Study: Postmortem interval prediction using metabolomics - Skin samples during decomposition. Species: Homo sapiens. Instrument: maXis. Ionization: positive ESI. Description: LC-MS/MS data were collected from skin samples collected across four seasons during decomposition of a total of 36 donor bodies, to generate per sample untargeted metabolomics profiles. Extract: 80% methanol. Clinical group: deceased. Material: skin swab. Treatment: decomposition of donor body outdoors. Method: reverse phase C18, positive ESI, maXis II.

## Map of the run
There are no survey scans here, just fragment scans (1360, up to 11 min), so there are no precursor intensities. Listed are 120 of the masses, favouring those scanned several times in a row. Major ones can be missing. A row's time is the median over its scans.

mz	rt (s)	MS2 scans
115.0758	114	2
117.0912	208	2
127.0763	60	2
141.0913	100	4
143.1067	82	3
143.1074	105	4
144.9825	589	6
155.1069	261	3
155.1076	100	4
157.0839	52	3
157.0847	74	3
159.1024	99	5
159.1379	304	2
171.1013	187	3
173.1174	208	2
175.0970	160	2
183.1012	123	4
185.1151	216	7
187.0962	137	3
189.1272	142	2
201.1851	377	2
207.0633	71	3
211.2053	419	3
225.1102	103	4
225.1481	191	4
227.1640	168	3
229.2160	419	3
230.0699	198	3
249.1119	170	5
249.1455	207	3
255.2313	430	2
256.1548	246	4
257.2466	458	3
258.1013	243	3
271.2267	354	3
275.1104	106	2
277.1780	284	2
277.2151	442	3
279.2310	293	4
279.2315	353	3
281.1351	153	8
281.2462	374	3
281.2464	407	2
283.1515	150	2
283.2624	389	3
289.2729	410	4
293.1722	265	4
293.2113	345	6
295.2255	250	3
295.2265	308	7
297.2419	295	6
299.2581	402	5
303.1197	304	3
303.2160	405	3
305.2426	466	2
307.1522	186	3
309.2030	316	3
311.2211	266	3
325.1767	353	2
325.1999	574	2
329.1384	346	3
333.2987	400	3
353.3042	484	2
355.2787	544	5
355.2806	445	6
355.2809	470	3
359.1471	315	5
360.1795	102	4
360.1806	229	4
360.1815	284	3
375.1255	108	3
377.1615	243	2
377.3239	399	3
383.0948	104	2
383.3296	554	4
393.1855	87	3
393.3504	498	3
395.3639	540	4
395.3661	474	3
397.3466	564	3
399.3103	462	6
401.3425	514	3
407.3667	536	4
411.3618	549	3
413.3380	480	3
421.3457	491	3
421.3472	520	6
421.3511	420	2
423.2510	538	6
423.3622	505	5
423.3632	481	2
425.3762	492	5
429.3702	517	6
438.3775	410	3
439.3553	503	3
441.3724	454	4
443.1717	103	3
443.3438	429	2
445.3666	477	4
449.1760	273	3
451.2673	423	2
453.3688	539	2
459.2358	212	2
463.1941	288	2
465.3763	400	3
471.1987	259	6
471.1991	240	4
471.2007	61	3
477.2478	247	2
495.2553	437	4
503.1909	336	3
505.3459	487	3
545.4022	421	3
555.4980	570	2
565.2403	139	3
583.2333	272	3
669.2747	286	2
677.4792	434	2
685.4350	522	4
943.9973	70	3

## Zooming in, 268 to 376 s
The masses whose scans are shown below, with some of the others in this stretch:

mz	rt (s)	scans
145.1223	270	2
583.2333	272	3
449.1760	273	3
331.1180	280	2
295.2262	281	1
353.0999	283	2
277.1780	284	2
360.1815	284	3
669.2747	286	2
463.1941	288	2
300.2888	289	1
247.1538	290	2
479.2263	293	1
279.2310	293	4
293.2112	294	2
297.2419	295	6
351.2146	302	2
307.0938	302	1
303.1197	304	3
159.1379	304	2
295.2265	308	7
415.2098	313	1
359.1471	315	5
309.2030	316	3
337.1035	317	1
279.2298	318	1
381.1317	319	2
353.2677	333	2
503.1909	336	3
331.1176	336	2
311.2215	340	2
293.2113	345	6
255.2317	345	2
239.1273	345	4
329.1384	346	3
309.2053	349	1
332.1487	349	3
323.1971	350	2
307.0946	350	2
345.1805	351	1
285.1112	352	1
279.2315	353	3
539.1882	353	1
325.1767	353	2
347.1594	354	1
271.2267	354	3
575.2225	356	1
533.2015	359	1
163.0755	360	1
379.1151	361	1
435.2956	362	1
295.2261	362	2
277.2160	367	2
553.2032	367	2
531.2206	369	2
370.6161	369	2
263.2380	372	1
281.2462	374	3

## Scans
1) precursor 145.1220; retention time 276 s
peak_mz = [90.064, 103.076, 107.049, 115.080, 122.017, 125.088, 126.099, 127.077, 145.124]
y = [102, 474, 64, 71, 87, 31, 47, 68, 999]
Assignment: C8H17O2+; most likely C8H16O2 as [M+H]+. No structure assigned.
Peak formulas, by exact mass: m/z 103.076 C5H11O2+ (C3H6 lost); m/z 145.124 precursor

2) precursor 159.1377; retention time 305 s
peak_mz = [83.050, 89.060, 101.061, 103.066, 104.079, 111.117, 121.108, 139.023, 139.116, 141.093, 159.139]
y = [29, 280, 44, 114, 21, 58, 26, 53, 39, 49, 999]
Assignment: C9H19O2+; most likely C9H18O2 as [M+H]+. No structure assigned.
Chance of each structure for C9H18O2 [M+H]+: Pentyl butyrate, CCCCCOC(=O)CCC: 41%; Isoamyl butyrate, CCCC(=O)OCCC(C)C: 16%; Isoamyl isobutyrate, CC(C)CCOC(=O)C(C)C: 5%; none of these: 38%
Peak formulas, by exact mass: m/z 83.050 C5H7O+; m/z 101.061 C5H9O2+ (C4H10 lost); m/z 111.117 C8H15+ (CH4O2 lost); m/z 159.139 precursor

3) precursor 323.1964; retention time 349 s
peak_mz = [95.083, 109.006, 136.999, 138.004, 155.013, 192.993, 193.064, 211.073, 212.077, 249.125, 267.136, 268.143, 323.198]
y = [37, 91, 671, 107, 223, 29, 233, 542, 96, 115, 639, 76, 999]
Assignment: Tentatively butyl 3-dibutoxyphosphorylpropanoate, CCCCOC(=O)CCP(=O)(OCCCC)OCCCC (C15H31O5P, [M+H]+). Class: Organic phosphonic acids and derivatives.
Chance of each structure for C15H31O5P [M+H]+: butyl 3-dibutoxyphosphorylpropanoate, CCCCOC(=O)CCP(=O)(OCCCC)OCCCC: 69%; none of these: 31%
Peak formulas, by exact mass: m/z 109.006 C2H6O3P+; m/z 136.999 C3H6O4P+; m/z 193.064 C7H14O4P+; m/z 211.073 C7H16O5P+; m/z 249.125 C11H22O4P+ (C4H10O lost); m/z 267.136 C11H24O5P+ (C4H8 lost); m/z 323.198 precursor

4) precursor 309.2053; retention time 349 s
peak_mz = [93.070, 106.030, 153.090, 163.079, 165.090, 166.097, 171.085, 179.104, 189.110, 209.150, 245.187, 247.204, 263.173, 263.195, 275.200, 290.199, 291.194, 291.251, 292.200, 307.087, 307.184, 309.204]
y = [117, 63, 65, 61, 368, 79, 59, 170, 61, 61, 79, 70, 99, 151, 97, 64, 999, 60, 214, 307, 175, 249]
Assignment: Ion formula probably C18H29O4+. This scan alone may not settle the call.
Peak formulas, by exact mass: m/z 93.070 C7H9+; m/z 153.090 C9H13O2+; m/z 165.090 C10H13O2+; m/z 247.204 C17H27O+ (CH2O3 lost); m/z 291.194 C18H27O3+ (H2O lost); m/z 309.204 precursor

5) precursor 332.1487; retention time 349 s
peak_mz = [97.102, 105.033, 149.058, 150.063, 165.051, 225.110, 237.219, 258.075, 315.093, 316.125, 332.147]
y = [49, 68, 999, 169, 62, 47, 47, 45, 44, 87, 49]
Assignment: Ion formula probably C18H22NO5+.
Peak formulas, by exact mass: m/z 97.102 C7H13+; m/z 105.033 C7H5O+; m/z 149.058 C9H9O2+; m/z 225.110 C12H17O4+; m/z 258.075 C14H12NO4+ (C4H10O lost); m/z 332.147 precursor

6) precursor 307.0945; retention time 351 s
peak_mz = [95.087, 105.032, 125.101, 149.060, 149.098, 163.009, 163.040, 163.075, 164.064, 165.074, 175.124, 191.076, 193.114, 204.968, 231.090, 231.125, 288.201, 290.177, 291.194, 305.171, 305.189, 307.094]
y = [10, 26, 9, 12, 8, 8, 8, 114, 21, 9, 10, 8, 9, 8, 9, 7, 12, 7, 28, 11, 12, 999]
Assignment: Ion formula probably C17H16NaO4+. This scan alone may not settle the call.
Chance of each structure for C17H16O4 [M+Na]+: CC(COC(=O)c1ccccc1)OC(=O)c1ccccc1: 17%; 3-benzoyloxypropyl benzoate, O=C(OCCCOC(=O)c1ccccc1)c1ccccc1: 10%; none of these: 73%
Peak formulas, by exact mass: m/z 95.087 C7H11+; m/z 149.060 C9H9O2+; m/z 163.040 C9H7O3+; m/z 307.094 precursor

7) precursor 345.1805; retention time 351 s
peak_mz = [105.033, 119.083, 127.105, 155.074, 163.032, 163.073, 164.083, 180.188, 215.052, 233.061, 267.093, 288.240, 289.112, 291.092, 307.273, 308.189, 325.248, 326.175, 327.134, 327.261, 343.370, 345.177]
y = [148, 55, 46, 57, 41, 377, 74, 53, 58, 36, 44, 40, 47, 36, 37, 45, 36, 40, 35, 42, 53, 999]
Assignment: Comes out with scan 3, and the two masses fit one molecule, C15H31O5P, as [M+H]+ there and [M+Na]+ here. Going by this scan only: Ion formula probably C19H25N2O4+. This scan alone may not settle the call.
Peak formulas, by exact mass: m/z 105.033 C7H5O+; m/z 119.083 C4H11N2O2+; m/z 163.073 C5H11N2O4+; m/z 345.177 precursor

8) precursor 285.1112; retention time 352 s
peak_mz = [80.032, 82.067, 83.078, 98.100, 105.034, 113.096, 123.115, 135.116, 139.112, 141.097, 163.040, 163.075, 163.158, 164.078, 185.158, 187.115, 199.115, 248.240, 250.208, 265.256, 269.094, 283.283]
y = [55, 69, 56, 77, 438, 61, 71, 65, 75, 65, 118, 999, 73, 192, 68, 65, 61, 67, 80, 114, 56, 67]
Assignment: C17H17O4+; most likely C17H16O4 as [M+H]+. No structure assigned. Class: Benzene and substituted derivatives.
Chance of each structure for C17H16O4 [M+H]+: CC(COC(=O)c1ccccc1)OC(=O)c1ccccc1: 50%; 3-benzoyloxypropyl benzoate, O=C(OCCCOC(=O)c1ccccc1)c1ccccc1: 21%; none of these: 29%
Peak formulas, by exact mass: m/z 105.034 C7H5O+; m/z 163.040 C9H7O3+; m/z 163.075 C10H11O2+

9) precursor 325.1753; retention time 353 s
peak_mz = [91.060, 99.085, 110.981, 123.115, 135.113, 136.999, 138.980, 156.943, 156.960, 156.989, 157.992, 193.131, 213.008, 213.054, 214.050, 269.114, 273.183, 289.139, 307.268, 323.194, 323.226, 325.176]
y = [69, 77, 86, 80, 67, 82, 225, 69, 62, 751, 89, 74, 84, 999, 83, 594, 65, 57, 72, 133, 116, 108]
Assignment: Ion formula probably C14H30O6P+. This scan alone may not settle the call.
Chance of each structure for C14H29O6P [M+H]+: butyl dibutoxyphosphorylmethyl carbonate, CCCCOC(=O)OCP(=O)(OCCCC)OCCCC: 15%; none of these: 85%
Peak formulas, by exact mass: m/z 123.115 C9H15+; m/z 136.999 C3H6O4P+; m/z 138.980 C2H4O5P+; m/z 156.989 C2H6O6P+; m/z 213.054 C6H14O6P+; m/z 269.114 C10H22O6P+ (C4H8 lost); m/z 325.176 precursor

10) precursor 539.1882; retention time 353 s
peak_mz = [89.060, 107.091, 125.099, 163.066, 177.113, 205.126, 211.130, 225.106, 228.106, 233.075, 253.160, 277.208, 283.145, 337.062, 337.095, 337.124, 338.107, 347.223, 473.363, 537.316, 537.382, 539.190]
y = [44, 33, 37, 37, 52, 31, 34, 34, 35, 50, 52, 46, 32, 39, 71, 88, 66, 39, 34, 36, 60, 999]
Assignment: Ion formula probably C27H32NaO10+. Another ion of the same compound would help confirm this.

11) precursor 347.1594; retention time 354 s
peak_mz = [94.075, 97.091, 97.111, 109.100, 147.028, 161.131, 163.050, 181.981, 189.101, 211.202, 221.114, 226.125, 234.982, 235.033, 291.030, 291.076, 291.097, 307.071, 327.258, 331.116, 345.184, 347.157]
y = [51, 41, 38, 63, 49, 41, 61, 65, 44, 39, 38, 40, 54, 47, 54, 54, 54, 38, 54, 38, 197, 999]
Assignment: Ion formula probably C14H29NaO6P+. Another ion of the same compound would help confirm this.

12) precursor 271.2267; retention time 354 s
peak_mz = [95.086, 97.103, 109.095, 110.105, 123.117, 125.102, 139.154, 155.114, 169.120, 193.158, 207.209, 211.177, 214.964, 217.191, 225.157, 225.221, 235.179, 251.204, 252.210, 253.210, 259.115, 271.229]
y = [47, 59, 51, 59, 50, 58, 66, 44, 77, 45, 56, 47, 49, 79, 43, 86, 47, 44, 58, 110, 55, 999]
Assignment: Ion formula probably C16H31O3+. This scan alone may not settle the call.

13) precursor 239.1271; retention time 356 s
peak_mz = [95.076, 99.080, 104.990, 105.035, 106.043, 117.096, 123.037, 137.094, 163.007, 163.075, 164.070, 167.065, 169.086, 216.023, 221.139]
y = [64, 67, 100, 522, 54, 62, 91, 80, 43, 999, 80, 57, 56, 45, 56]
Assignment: C13H19O4+; most likely C13H18O4 as [M+H]+. No structure assigned. Class: Benzene and substituted derivatives. This scan alone may not settle the call.
Peak formulas, by exact mass: m/z 99.080 C6H11O+; m/z 105.035 C7H5O+; m/z 163.075 C10H11O2+ (C3H8O2 lost); m/z 169.086 C9H13O3+ (C4H6O lost)

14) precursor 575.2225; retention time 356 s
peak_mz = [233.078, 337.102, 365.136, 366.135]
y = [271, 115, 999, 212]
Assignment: C31H36NaO9+; most likely C31H36O9 as [M+Na]+. No structure assigned. This scan alone may not settle the call.
Peak formulas, by exact mass: m/z 233.078 C11H14NaO4+; m/z 337.102 C18H18NaO5+

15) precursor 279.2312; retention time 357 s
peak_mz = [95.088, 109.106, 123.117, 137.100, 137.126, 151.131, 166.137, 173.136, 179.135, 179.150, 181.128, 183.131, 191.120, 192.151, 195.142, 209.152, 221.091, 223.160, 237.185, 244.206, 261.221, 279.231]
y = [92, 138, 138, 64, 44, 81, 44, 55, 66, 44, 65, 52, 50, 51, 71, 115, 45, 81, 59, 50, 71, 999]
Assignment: Ion formula probably C18H31O2+.

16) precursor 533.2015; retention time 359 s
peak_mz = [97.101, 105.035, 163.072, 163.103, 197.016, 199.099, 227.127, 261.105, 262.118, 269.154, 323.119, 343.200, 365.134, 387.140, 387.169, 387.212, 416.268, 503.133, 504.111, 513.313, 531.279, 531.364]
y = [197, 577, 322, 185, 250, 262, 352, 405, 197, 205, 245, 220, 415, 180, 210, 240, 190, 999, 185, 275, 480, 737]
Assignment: Ion formula probably C26H26FN8O4+. This scan alone may not settle the call.
Peak formulas, by exact mass: m/z 97.101 C7H13+

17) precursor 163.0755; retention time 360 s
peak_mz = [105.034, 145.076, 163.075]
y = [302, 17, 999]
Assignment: C10H11O2+; most likely C10H10O2 as [M+H]+. No structure assigned. This scan alone may not settle the call.
Chance of each structure for C10H10O2 [M+H]+: Benzoylacetone, CC(=O)CC(=O)c1ccccc1: 27%; Allyl benzoate, C=CCOC(=O)c1ccccc1: 12%; 1-hexa-1,3,5-triynoxybutan-2-ol, C#CC#CC#COCC(O)CC: 8%; none of these: 53%
Peak formulas, by exact mass: m/z 105.034 C7H5O+ (C3H6O lost); m/z 163.075 precursor

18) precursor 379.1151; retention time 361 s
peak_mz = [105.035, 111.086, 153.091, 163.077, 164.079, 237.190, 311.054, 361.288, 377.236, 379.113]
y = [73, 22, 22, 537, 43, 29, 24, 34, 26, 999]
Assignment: C20H20NaO6+; most likely C20H20O6 as [M+Na]+. No structure assigned. Class: Benzene and substituted derivatives. This scan alone may not settle the call.
Peak formulas, by exact mass: m/z 105.035 C7H5O+; m/z 153.091 C9H13O2+; m/z 163.077 C10H11O2+; m/z 311.054 C15H12NaO6+ (C5H8 lost); m/z 379.113 precursor

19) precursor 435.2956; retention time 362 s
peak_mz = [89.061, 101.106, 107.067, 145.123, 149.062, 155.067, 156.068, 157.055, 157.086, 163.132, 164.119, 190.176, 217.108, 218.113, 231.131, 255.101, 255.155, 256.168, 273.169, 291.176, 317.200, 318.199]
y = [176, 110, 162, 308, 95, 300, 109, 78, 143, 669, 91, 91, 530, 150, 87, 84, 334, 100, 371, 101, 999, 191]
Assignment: Composition C22H43O8+; not identified further. This scan alone may not settle the call.

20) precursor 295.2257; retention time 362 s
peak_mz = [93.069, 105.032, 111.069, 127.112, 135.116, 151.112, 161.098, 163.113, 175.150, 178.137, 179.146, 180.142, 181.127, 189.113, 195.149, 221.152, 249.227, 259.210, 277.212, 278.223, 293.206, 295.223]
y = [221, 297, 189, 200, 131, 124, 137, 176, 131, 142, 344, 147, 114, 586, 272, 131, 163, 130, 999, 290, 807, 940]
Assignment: Composition C18H31O3+; not identified further.

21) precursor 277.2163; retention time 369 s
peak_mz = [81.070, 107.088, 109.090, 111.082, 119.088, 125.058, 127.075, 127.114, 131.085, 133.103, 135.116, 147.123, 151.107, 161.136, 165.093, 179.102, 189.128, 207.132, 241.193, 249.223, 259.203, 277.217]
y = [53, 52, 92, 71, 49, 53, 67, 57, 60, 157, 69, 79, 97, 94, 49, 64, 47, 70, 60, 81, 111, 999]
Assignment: Ion formula probably C18H29O2+.

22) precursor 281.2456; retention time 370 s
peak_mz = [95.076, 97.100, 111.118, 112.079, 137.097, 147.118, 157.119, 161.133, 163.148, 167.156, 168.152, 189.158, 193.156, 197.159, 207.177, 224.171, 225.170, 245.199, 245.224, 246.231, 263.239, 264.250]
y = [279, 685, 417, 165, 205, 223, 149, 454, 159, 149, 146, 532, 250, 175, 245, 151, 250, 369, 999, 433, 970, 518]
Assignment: Losses from the precursor: 2 H2O to 245.224. Low-mass fragments fit 111.118 C8H15+, 97.100 C7H13+. No formula scored well. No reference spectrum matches.

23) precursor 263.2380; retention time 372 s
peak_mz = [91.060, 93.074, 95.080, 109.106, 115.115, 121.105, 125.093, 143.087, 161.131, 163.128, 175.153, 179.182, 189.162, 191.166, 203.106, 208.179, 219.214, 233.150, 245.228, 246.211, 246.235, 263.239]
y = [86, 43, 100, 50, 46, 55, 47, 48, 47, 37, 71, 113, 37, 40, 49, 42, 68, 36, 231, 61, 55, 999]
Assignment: Ion formula probably C18H31O+.

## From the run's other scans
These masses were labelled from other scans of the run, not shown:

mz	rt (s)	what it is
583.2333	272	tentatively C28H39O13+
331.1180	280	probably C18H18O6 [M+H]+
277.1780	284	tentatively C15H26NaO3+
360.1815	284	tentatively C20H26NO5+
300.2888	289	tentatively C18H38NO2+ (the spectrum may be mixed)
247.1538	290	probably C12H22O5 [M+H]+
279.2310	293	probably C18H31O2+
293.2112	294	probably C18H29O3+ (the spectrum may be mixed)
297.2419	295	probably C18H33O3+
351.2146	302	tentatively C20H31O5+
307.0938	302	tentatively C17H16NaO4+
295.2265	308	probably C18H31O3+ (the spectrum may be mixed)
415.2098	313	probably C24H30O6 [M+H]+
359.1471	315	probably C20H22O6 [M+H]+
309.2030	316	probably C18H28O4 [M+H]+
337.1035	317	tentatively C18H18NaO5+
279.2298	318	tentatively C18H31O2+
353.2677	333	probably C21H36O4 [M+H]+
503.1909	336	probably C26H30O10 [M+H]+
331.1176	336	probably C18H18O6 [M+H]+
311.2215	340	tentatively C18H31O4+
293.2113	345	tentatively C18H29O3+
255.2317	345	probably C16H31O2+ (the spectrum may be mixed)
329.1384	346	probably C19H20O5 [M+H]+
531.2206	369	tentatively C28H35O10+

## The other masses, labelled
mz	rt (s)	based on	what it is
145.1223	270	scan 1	probably C8H16O2 [M+H]+
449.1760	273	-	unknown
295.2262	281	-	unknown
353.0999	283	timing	probably [M+Na]+ of the molecule that gives 331.1180 (C18H18O6)
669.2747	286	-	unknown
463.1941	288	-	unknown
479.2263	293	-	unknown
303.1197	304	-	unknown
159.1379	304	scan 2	probably C9H18O2 [M+H]+
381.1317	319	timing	probably [M+Na]+ of the molecule that gives 359.1471 (C20H22O6)
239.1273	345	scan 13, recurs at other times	probably C13H18O4 [M+H]+ (perhaps background, or a peak's tail)
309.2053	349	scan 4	tentatively C18H29O4+
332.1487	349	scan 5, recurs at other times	tentatively C18H22NO5+ (perhaps background, or a peak's tail)
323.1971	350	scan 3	tentatively butyl 3-dibutoxyphosphorylpropanoate, C15H31O5P [M+H]+, usually a lab contaminant
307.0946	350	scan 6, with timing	probably [M+Na]+ of the molecule that gives 285.1112 (C17H16O4)
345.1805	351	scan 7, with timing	tentatively C19H25N2O4+, though it may just be [M+Na]+ of the molecule that gives 323.1971 (tentatively butyl 3-dibutoxyphosphorylpropanoate), usually a lab contaminant
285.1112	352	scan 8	probably C17H16O4 [M+H]+
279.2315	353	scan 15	tentatively C18H31O2+
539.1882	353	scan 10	tentatively C27H32NaO10+
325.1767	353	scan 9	tentatively C14H30O6P+
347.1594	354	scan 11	tentatively C14H29NaO6P+
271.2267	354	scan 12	tentatively C16H31O3+
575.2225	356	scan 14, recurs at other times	probably C31H36O9 [M+Na]+ (perhaps background, or a peak's tail)
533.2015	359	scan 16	tentatively C26H26FN8O4+
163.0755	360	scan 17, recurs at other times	probably C10H10O2 [M+H]+ (perhaps background, or a peak's tail)
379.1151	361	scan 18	probably C20H20O6 [M+Na]+
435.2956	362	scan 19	probably C22H43O8+
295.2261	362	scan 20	probably C18H31O3+
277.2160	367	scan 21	tentatively C18H29O2+
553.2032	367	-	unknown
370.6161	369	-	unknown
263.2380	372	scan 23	tentatively C18H31O+
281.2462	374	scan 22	unknown

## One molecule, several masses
- At 280 s, 2 masses probably come from one molecule, C18H18O6: 331.1180 [M+H]+ and 353.0999 [M+Na]+.
- At 315 s, 2 masses probably come from one molecule, C20H22O6: 359.1471 [M+H]+ and 381.1317 [M+Na]+.
- At 352 s, 2 masses probably come from one molecule, C17H16O4: 285.1112 [M+H]+ and 307.0946 [M+Na]+.